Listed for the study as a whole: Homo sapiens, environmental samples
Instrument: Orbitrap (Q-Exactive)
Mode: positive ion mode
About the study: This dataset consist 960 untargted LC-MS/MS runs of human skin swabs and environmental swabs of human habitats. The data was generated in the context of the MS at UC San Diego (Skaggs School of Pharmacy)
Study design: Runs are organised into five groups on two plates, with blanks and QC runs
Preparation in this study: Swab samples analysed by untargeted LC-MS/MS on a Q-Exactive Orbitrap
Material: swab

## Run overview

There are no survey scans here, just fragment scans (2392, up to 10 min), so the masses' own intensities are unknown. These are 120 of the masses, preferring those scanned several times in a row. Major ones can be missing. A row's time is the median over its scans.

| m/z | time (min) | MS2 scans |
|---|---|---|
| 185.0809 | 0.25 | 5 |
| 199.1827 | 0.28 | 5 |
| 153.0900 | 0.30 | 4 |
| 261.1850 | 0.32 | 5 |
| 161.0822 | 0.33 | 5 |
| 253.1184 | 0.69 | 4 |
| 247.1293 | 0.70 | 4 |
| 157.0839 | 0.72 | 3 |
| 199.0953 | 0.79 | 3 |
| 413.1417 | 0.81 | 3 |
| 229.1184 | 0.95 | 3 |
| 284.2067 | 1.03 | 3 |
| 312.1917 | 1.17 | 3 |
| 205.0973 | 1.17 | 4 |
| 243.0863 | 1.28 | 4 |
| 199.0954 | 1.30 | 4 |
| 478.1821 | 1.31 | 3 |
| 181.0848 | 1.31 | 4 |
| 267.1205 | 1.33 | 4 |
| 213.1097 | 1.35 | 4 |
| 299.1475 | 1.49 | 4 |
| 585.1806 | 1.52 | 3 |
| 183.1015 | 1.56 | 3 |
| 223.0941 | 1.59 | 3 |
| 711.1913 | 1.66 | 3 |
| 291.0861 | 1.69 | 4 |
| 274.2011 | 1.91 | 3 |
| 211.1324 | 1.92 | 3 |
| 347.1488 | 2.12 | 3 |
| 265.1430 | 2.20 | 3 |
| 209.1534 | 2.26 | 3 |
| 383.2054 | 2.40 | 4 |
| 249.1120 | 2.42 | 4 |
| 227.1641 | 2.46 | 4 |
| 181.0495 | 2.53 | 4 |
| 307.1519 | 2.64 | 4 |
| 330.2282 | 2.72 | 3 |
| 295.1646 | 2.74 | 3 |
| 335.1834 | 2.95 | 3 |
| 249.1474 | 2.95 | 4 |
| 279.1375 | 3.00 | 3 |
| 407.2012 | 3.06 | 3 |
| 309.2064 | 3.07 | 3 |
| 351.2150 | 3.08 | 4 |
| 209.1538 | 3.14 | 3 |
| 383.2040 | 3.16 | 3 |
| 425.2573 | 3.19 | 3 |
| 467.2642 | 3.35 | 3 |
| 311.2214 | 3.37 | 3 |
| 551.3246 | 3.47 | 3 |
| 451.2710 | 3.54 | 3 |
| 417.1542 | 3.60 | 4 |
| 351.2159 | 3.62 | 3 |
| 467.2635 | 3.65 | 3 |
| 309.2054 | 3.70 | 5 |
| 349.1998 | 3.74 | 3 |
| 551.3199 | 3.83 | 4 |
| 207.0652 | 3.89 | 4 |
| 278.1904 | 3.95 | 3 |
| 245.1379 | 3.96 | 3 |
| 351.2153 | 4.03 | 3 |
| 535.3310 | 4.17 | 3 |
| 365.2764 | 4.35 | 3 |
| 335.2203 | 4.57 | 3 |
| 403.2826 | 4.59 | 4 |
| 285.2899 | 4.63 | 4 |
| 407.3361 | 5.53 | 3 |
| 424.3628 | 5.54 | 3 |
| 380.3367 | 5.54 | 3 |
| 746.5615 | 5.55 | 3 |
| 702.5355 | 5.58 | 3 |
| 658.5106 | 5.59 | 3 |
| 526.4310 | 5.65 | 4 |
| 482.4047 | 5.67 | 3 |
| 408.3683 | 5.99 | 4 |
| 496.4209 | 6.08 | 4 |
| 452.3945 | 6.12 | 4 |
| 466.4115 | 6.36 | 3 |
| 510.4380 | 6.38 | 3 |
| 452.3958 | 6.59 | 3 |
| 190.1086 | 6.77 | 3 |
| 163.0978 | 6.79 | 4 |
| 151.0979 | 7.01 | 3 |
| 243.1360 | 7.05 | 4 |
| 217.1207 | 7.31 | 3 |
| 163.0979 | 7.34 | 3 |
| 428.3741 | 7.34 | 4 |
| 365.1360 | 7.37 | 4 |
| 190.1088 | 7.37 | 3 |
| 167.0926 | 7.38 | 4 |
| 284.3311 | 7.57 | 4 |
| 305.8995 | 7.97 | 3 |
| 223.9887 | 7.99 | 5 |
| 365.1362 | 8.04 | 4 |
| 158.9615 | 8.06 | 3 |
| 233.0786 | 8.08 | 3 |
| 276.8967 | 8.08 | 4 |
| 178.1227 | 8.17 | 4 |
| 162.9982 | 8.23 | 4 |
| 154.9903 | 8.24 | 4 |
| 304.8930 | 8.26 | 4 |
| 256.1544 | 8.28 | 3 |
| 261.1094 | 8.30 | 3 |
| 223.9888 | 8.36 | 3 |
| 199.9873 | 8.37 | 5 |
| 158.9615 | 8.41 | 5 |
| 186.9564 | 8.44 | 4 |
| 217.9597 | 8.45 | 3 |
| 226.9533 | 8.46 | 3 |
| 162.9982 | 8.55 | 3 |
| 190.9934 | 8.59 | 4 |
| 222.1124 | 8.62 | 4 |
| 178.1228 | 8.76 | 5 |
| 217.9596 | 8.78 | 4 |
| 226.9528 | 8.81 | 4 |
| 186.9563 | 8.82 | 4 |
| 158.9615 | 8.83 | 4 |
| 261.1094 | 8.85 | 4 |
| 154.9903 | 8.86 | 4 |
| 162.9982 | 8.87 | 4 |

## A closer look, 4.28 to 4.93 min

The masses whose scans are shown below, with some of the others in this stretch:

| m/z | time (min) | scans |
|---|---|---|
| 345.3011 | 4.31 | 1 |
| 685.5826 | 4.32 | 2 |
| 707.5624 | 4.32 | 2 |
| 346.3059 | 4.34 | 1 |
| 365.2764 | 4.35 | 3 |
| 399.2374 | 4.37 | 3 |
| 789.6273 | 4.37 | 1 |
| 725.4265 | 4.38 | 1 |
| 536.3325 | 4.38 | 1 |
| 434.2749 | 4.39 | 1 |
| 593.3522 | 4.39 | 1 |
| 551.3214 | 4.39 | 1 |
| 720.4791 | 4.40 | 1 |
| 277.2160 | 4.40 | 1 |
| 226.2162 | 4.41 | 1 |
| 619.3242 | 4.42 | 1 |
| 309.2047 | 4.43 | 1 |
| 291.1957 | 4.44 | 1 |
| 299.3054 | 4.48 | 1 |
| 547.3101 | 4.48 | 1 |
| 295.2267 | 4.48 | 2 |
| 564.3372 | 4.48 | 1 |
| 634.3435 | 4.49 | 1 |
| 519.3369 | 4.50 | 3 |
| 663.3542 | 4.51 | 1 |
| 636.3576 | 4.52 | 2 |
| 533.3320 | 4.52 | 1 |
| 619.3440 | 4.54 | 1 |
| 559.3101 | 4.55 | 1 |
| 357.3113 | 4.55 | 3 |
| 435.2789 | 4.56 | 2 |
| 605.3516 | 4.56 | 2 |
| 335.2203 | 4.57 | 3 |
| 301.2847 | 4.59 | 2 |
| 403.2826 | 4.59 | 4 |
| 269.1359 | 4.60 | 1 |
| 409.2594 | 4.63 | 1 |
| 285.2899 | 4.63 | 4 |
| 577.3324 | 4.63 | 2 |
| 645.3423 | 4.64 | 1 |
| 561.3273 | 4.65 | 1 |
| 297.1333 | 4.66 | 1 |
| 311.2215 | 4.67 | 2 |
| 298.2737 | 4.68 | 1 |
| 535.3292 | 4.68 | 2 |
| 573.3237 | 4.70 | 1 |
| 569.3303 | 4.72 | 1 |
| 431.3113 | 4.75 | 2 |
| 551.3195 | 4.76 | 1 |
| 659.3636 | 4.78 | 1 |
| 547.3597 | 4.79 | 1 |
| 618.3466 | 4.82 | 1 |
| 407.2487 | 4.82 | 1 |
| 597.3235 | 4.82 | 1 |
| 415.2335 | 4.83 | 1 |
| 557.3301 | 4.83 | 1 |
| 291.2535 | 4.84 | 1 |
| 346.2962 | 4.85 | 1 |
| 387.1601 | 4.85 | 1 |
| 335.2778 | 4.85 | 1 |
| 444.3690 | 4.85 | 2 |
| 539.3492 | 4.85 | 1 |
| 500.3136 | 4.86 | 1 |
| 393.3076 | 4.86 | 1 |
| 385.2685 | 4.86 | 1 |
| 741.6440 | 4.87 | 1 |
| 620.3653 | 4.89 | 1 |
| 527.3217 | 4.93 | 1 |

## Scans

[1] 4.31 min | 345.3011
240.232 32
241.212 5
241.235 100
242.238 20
Best ion formula, uncertain: C19H39N2O3+. What was isolated is the M+2 isotope of that ion.

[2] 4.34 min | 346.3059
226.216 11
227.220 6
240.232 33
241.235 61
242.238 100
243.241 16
Best ion formula, uncertain: C18H40N3O3+. This ion alone may not settle the call. Some main peaks are unassigned, so the spectrum may be mixed.

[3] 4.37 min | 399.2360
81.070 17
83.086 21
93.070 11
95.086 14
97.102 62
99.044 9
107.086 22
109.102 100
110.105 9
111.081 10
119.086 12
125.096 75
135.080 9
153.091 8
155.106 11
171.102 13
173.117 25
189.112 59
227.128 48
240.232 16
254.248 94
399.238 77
Likely formula C21H34O7 ([M+H]+, ion C21H35O7+). (p = 0.71).
Annotated peaks:
  81.070 C6H9+
  83.086 C6H11+
  93.070 C7H9+
  95.086 C7H11+
  97.102 C7H13+
  99.044 C5H7O2+
  107.086 C8H11+
  109.102 C8H13+
  111.081 C7H11O+
  119.086 C9H11+
  125.096 C8H13O+
  135.080 C9H11O+
  153.091 C9H13O2+
  155.106 C9H15O2+
  171.102 C9H15O3+
  173.117 C9H17O3+
  189.112 C9H17O4+
  227.128 C12H19O4+
  399.238 C21H35O7+ (precursor)

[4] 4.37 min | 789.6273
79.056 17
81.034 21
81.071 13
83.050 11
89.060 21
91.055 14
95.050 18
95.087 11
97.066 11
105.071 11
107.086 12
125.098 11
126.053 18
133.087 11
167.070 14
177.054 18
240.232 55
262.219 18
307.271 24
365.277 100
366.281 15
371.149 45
Small ions: 107.086 C8H11+, 95.050 C6H7O+, 91.055 C7H7+, 89.060 C4H9O2+, 81.071 C6H9+, 81.034 C5H5O+.

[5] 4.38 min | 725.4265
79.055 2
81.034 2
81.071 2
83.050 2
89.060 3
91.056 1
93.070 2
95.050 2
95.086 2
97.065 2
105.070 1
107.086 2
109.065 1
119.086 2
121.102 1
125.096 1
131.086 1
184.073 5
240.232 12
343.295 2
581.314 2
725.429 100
Small ions: 131.086 C10H11+, 125.096 C8H13O+, 121.102 C9H13+, 119.086 C9H11+, 109.065 C7H9O+, 107.086 C8H11+, 105.070 C8H9+, 97.065 C6H9O+, 95.086 C7H11+, 95.050 C6H7O+, 93.070 C7H9+, 89.060 C4H9O2+, 83.050 C5H7O+, 81.071 C6H9+, 81.034 C5H5O+, 79.055 C6H7+.

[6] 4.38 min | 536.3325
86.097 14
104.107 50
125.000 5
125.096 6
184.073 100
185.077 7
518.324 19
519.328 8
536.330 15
A weak lead: LPC 18:2;O, C26H50NO8P, [M+H]+. (p = 0.81).
Annotated peaks:
  86.097 C5H12N+
  104.107 C5H14NO+
  125.000 C2H6O4P+
  125.096 C8H13O+
  184.073 C5H15NO4P+
  518.324 C26H49NO7P+
  536.330 C26H51NO8P+ (precursor)

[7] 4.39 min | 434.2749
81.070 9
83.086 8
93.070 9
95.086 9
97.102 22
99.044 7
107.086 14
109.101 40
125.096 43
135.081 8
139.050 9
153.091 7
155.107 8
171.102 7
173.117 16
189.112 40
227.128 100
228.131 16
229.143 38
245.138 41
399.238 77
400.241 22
Likely formula C21H36O8 ([M+NH4]+, ion C21H40NO8+). (p = 0.99).
Annotated peaks:
  81.070 C6H9+
  83.086 C6H11+
  93.070 C7H9+
  95.086 C7H11+
  97.102 C7H13+
  99.044 C5H7O2+
  107.086 C8H11+
  109.101 C8H13+
  125.096 C8H13O+
  135.081 C9H11O+
  153.091 C9H13O2+
  155.107 C9H15O2+
  171.102 C9H15O3+
  173.117 C9H17O3+
  189.112 C9H17O4+
  227.128 C12H19O4+
  229.143 C12H21O4+
  245.138 C12H21O5+
  399.238 C21H35O7+

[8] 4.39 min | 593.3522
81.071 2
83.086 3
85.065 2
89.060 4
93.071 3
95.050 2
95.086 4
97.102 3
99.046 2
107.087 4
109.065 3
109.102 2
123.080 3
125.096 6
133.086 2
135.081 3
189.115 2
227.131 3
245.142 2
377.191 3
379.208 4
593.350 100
Best ion formula, uncertain: C27H54NaO12+. This ion alone may not settle the call. (p = 0.61).
Annotated peaks:
  81.071 C6H9+
  83.086 C6H11+
  85.065 C5H9O+
  89.060 C4H9O2+
  95.050 C6H7O+
  95.086 C7H11+
  97.102 C7H13+
  109.065 C7H9O+
  109.102 C8H13+
  123.080 C8H11O+
  125.096 C8H13O+
  133.086 C6H13O3+
  135.081 C9H11O+
  593.350 C27H54NaO12+ (precursor)

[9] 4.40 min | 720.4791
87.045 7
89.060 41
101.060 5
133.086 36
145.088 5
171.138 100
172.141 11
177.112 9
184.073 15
Small ions: 133.086 C6H13O3+, 101.060 C5H9O2+, 89.060 C4H9O2+, 87.045 C4H7O2+. Formula candidates: C37H71NO10P+, score 0.43.

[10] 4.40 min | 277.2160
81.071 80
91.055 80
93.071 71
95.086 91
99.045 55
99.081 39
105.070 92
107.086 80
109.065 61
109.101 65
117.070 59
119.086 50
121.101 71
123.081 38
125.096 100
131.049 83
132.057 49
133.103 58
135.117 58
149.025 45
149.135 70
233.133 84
Formula candidates: C18H29O2+, score 0.85. If C18H29O2+: fragments: 135.117 C10H15+, 131.049 C9H7O+, 125.096 C8H13O+, 123.081 C8H11O+, 121.101 C9H13+, 119.086 C9H11+, 117.070 C9H9+, 109.101 C8H13+, 109.065 C7H9O+, 107.086 C8H11+, 105.070 C8H9+, 99.081 C6H11O+, 99.045 C5H7O2+, 95.086 C7H11+, 91.055 C7H7+, 81.071 C6H9+.

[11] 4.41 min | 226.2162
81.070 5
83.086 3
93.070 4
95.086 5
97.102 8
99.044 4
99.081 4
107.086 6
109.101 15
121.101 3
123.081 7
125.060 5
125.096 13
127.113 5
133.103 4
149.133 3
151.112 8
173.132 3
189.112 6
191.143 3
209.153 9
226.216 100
Best ion formula, uncertain: C14H28NO+. A better scan would help confirm this. (p = 0.81).
Annotated peaks:
  81.070 C6H9+
  83.086 C6H11+
  93.070 C7H9+
  95.086 C7H11+
  97.102 C7H13+
  99.081 C6H11O+
  107.086 C8H11+
  109.101 C8H13+
  121.101 C9H13+
  123.081 C8H11O+
  125.096 C8H13O+
  149.133 C11H17+
  226.216 C14H28NO+ (precursor)

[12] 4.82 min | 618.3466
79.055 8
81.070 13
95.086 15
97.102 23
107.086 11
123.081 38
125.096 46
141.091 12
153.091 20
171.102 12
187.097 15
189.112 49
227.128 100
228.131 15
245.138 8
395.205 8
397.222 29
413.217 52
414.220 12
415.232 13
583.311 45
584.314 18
Neutral losses: H2O + NH3 to 583.311. Small ions: 171.102 C9H15O3+, 141.091 C8H13O2+, 125.096 C8H13O+, 123.081 C8H11O+, 107.086 C8H11+, 97.102 C7H13+, 95.086 C7H11+, 81.070 C6H9+, 79.055 C6H7+.

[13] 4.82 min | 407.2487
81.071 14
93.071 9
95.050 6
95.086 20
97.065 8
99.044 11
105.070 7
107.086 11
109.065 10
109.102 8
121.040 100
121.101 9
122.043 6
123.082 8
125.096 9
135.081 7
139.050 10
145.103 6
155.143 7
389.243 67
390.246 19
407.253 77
Small ions: 155.143 C10H19O+, 139.050 C6H7N2O2+, 135.081 C9H11O+, 125.096 C8H13O+, 121.101 C9H13+, 109.102 C8H13+, 109.065 C7H9O+, 107.086 C8H11+, 105.070 C8H9+, 99.044 C5H7O2+, 97.065 C6H9O+, 95.086 C7H11+, 95.050 C6H7O+, 81.071 C6H9+.

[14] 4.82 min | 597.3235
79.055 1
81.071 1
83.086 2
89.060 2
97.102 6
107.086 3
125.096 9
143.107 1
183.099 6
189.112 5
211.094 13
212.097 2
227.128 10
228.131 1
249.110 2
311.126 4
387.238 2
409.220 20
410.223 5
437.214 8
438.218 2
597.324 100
Best ion formula, uncertain: C29H50NaO11+.
Annotated peaks:
  79.055 C6H7+
  81.071 C6H9+
  83.086 C6H11+
  89.060 C4H9O2+
  97.102 C7H13+
  107.086 C8H11+
  125.096 C8H13O+
  143.107 C8H15O2+
  183.099 C8H16NaO3+
  189.112 C9H17O4+
  211.094 C9H16NaO4+
  227.128 C12H19O4+
  249.110 C12H18NaO4+
  387.238 C20H35O7+
  409.220 C20H34NaO7+
  437.214 C21H34NaO8+
  597.324 C29H50NaO11+ (precursor)

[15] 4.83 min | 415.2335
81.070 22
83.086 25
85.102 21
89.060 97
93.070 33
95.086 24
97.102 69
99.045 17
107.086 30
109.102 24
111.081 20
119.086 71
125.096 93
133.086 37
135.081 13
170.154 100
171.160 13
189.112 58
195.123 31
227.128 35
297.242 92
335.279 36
Best ion formula, uncertain: C21H35O8+. A better scan would help confirm this. (p = 0.87).
Annotated peaks:
  81.070 C6H9+
  83.086 C6H11+
  85.102 C6H13+
  89.060 C4H9O2+
  93.070 C7H9+
  95.086 C7H11+
  97.102 C7H13+
  99.045 C5H7O2+
  107.086 C8H11+
  109.102 C8H13+
  111.081 C7H11O+
  119.086 C9H11+
  125.096 C8H13O+
  133.086 C6H13O3+
  135.081 C9H11O+
  189.112 C9H17O4+
  195.123 C8H19O5+
  227.128 C12H19O4+
  297.242 C18H33O3+

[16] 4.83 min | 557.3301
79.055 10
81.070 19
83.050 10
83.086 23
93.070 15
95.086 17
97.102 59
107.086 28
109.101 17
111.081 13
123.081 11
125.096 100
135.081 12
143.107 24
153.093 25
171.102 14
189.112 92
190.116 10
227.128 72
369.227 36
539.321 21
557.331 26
Neutral losses: H2O to 539.321. Formula candidates: C29H49O10+, score 0.62; C28H46N4NaO6+, score 0.08. If C29H49O10+: assigned ions: 539.321 C29H47O9+, 369.227 C20H33O6+, 227.128 C12H19O4+, 189.112 C9H17O4+, 171.102 C9H15O3+, 143.107 C8H15O2+, 135.081 C9H11O+, 125.096 C8H13O+, 123.081 C8H11O+, 111.081 C7H11O+, 109.101 C8H13+, 107.086 C8H11+, 97.102 C7H13+, 95.086 C7H11+, 93.070 C7H9+, 83.086 C6H11+, 83.050 C5H7O+, 81.070 C6H9+, 79.055 C6H7+.

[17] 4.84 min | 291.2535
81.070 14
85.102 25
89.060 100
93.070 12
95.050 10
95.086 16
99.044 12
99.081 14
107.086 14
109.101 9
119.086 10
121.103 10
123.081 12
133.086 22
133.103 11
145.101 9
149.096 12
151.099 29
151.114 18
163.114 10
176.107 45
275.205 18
Small ions: 133.086 C6H13O3+, 89.060 C4H9O2+, 85.102 C6H13+, 81.070 C6H9+.

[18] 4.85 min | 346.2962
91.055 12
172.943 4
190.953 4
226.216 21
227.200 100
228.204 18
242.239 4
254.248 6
Small ions: 91.055 C7H7+. Formula candidates: C19H40NO4+, score 0.39.

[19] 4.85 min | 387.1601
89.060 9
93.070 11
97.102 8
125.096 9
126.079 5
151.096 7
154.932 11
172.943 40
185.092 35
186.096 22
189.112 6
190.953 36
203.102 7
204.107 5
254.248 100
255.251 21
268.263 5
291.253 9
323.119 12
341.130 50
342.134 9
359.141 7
Small ions: 125.096 C8H13O+, 97.102 C7H13+, 93.070 C7H9+, 89.060 C4H9O2+.

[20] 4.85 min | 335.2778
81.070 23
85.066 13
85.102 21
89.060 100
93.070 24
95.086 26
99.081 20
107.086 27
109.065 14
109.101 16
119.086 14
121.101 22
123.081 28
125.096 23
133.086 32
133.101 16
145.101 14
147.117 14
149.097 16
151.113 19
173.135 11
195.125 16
Best ion formula, uncertain: C18H39O5+. This ion alone may not settle the call. (p = 0.79).
Annotated peaks:
  81.070 C6H9+
  85.102 C6H13+
  93.070 C7H9+
  95.086 C7H11+
  99.081 C6H11O+
  107.086 C8H11+
  109.065 C7H9O+
  109.101 C8H13+
  119.086 C9H11+
  121.101 C9H13+
  123.081 C8H11O+
  125.096 C8H13O+
  133.101 C10H13+
  145.101 C11H13+
  147.117 C11H15+
  149.097 C10H13O+

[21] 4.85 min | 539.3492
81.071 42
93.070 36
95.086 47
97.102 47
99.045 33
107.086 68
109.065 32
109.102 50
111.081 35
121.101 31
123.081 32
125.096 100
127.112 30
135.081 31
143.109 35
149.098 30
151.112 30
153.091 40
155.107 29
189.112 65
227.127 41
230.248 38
Small ions: 151.112 C10H15O+, 135.081 C9H11O+, 127.112 C8H15O+, 125.096 C8H13O+, 123.081 C8H11O+, 121.101 C9H13+, 111.081 C7H11O+, 109.102 C8H13+, 109.065 C7H9O+, 107.086 C8H11+, 99.045 C5H7O2+, 97.102 C7H13+, 95.086 C7H11+, 93.070 C7H9+, 81.071 C6H9+. Formula candidates: C32H47N2O5+, score 0.12.

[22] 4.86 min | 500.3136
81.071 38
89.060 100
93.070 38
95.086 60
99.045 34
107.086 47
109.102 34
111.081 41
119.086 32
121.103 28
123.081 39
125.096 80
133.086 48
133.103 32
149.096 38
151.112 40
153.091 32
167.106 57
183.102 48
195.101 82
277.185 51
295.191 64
Best ion formula, uncertain: C26H47NO6P+. This ion alone may not settle the call. (p = 0.79).
Annotated peaks:
  81.071 C6H9+
  93.070 C7H9+
  95.086 C7H11+
  99.045 C5H7O2+
  107.086 C8H11+
  109.102 C8H13+
  111.081 C7H11O+
  119.086 C9H11+
  123.081 C8H11O+
  125.096 C8H13O+
  149.096 C10H13O+
  151.112 C10H15O+
  153.091 C9H13O2+
  167.106 C10H15O2+
  183.102 C10H15O3+
  195.101 C11H15O3+

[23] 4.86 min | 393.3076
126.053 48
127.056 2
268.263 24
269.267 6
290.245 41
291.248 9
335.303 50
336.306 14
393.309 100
Likely Myristamidopropyl betaine, CCCCCCCCCCCCCC(=O)NCCC[N+](C)(C)CC(=O)[O-] or a close isomer (C21H42N2O3, [M+Na]+). (p = 0.72). Class: Carboxylic acids and derivatives.
Annotated peaks:
  126.053 C4H9NNaO2+
  268.263 C17H34NO+
  290.245 C17H33NNaO+
  335.303 C19H40N2NaO+
  393.309 C21H42N2NaO3+ (precursor)

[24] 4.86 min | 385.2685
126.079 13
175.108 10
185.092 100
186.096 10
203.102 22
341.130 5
Formula candidates: C20H37N2O5+, score 0.25.

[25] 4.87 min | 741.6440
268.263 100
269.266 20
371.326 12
Best ion formula, uncertain: C42H85N4O6+. (p = 0.81).
Annotated peaks:
  268.263 C17H34NO+
  371.326 C21H43N2O3+

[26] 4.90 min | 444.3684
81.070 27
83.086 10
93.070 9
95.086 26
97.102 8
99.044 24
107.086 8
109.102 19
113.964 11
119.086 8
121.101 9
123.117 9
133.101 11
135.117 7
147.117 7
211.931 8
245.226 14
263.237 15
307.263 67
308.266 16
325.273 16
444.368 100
Small ions: 147.117 C11H15+, 135.117 C10H15+, 133.101 C10H13+, 123.117 C9H15+, 121.101 C9H13+, 119.086 C9H11+, 109.102 C8H13+, 107.086 C8H11+, 99.044 C5H7O2+, 97.102 C7H13+, 95.086 C7H11+, 93.070 C7H9+, 83.086 C6H11+, 81.070 C6H9+. Formula candidates: C25H50NO5+, score 0.43.

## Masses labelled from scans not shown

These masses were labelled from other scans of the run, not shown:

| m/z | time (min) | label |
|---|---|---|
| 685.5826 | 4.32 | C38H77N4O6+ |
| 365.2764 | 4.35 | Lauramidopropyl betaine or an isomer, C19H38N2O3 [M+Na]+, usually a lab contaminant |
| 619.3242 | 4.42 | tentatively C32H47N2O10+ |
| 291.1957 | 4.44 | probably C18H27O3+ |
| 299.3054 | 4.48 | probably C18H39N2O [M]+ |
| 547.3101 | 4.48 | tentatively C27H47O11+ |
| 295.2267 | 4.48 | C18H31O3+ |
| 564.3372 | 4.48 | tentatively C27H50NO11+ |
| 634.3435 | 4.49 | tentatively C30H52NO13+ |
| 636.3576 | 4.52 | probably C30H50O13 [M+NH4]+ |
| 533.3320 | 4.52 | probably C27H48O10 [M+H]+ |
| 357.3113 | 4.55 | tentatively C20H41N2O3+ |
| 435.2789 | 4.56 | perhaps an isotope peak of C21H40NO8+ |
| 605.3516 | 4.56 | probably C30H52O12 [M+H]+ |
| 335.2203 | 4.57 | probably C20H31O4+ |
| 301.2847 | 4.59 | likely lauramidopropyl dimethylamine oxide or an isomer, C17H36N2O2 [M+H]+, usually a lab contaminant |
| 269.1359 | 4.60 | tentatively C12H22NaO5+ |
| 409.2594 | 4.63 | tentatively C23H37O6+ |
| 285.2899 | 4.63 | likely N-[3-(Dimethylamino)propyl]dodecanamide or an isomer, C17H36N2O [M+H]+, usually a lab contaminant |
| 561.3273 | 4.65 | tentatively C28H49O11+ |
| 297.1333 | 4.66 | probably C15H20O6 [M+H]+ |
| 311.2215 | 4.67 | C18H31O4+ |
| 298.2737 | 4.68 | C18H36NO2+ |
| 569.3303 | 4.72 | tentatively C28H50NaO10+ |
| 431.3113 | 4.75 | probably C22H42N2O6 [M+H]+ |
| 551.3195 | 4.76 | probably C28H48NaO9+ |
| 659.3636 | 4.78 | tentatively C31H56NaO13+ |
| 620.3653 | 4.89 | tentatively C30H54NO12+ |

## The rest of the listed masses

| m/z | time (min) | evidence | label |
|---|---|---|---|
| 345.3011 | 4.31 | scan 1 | perhaps an isotope peak of C19H39N2O3+ |
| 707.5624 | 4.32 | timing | probably [2M+Na]+ of the molecule that gives 365.2764 (Lauramidopropyl betaine or an isomer), usually a lab contaminant |
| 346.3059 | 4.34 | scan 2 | tentatively C18H40N3O3+ (the spectrum may be mixed) |
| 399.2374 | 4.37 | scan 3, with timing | probably [M+H-H2O]+ of the molecule that gives 434.2749 (C21H36O8) |
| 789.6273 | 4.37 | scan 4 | unknown |
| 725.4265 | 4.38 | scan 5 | unknown |
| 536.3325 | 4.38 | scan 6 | tentatively LPC 18:2;O, C26H50NO8P [M+H]+ |
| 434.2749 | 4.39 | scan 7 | probably C21H36O8 [M+NH4]+ |
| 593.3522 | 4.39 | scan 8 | tentatively C27H54NaO12+ |
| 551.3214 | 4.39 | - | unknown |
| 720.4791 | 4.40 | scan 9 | unknown |
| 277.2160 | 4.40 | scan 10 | unknown |
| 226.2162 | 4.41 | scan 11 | tentatively C14H28NO+ |
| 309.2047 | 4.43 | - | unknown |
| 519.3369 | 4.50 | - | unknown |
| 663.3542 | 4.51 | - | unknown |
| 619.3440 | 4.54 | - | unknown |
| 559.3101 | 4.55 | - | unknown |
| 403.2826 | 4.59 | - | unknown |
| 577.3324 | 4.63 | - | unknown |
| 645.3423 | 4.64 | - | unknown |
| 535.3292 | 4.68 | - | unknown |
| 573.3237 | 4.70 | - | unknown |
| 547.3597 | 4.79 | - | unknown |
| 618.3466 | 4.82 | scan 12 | unknown |
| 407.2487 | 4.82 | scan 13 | unknown |
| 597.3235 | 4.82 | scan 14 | tentatively C29H50NaO11+ |
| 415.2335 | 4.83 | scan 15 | tentatively C21H35O8+ |
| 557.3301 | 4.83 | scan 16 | unknown |
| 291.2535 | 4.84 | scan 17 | unknown |
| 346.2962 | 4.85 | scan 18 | unknown |
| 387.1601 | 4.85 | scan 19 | unknown |
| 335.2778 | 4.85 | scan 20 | tentatively C18H39O5+ |
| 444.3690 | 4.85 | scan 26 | unknown |
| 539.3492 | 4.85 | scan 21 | unknown |
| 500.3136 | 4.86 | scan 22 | tentatively C26H47NO6P+ |
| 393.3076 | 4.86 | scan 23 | likely Myristamidopropyl betaine or an isomer, C21H42N2O3 [M+Na]+, usually a lab contaminant |
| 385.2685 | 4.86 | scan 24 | unknown |
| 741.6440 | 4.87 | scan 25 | tentatively C42H85N4O6+ |
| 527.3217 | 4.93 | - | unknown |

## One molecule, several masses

- At 4.35 min, 2 masses probably come from one molecule, Lauramidopropyl betaine or an isomer (C19H38N2O3), usually a lab contaminant: 365.2764 [M+Na]+ and 707.5624 [2M+Na]+.
- At 4.39 min, 2 masses probably come from one molecule, C21H36O8: 434.2749 [M+NH4]+ and 399.2374 [M+H-H2O]+.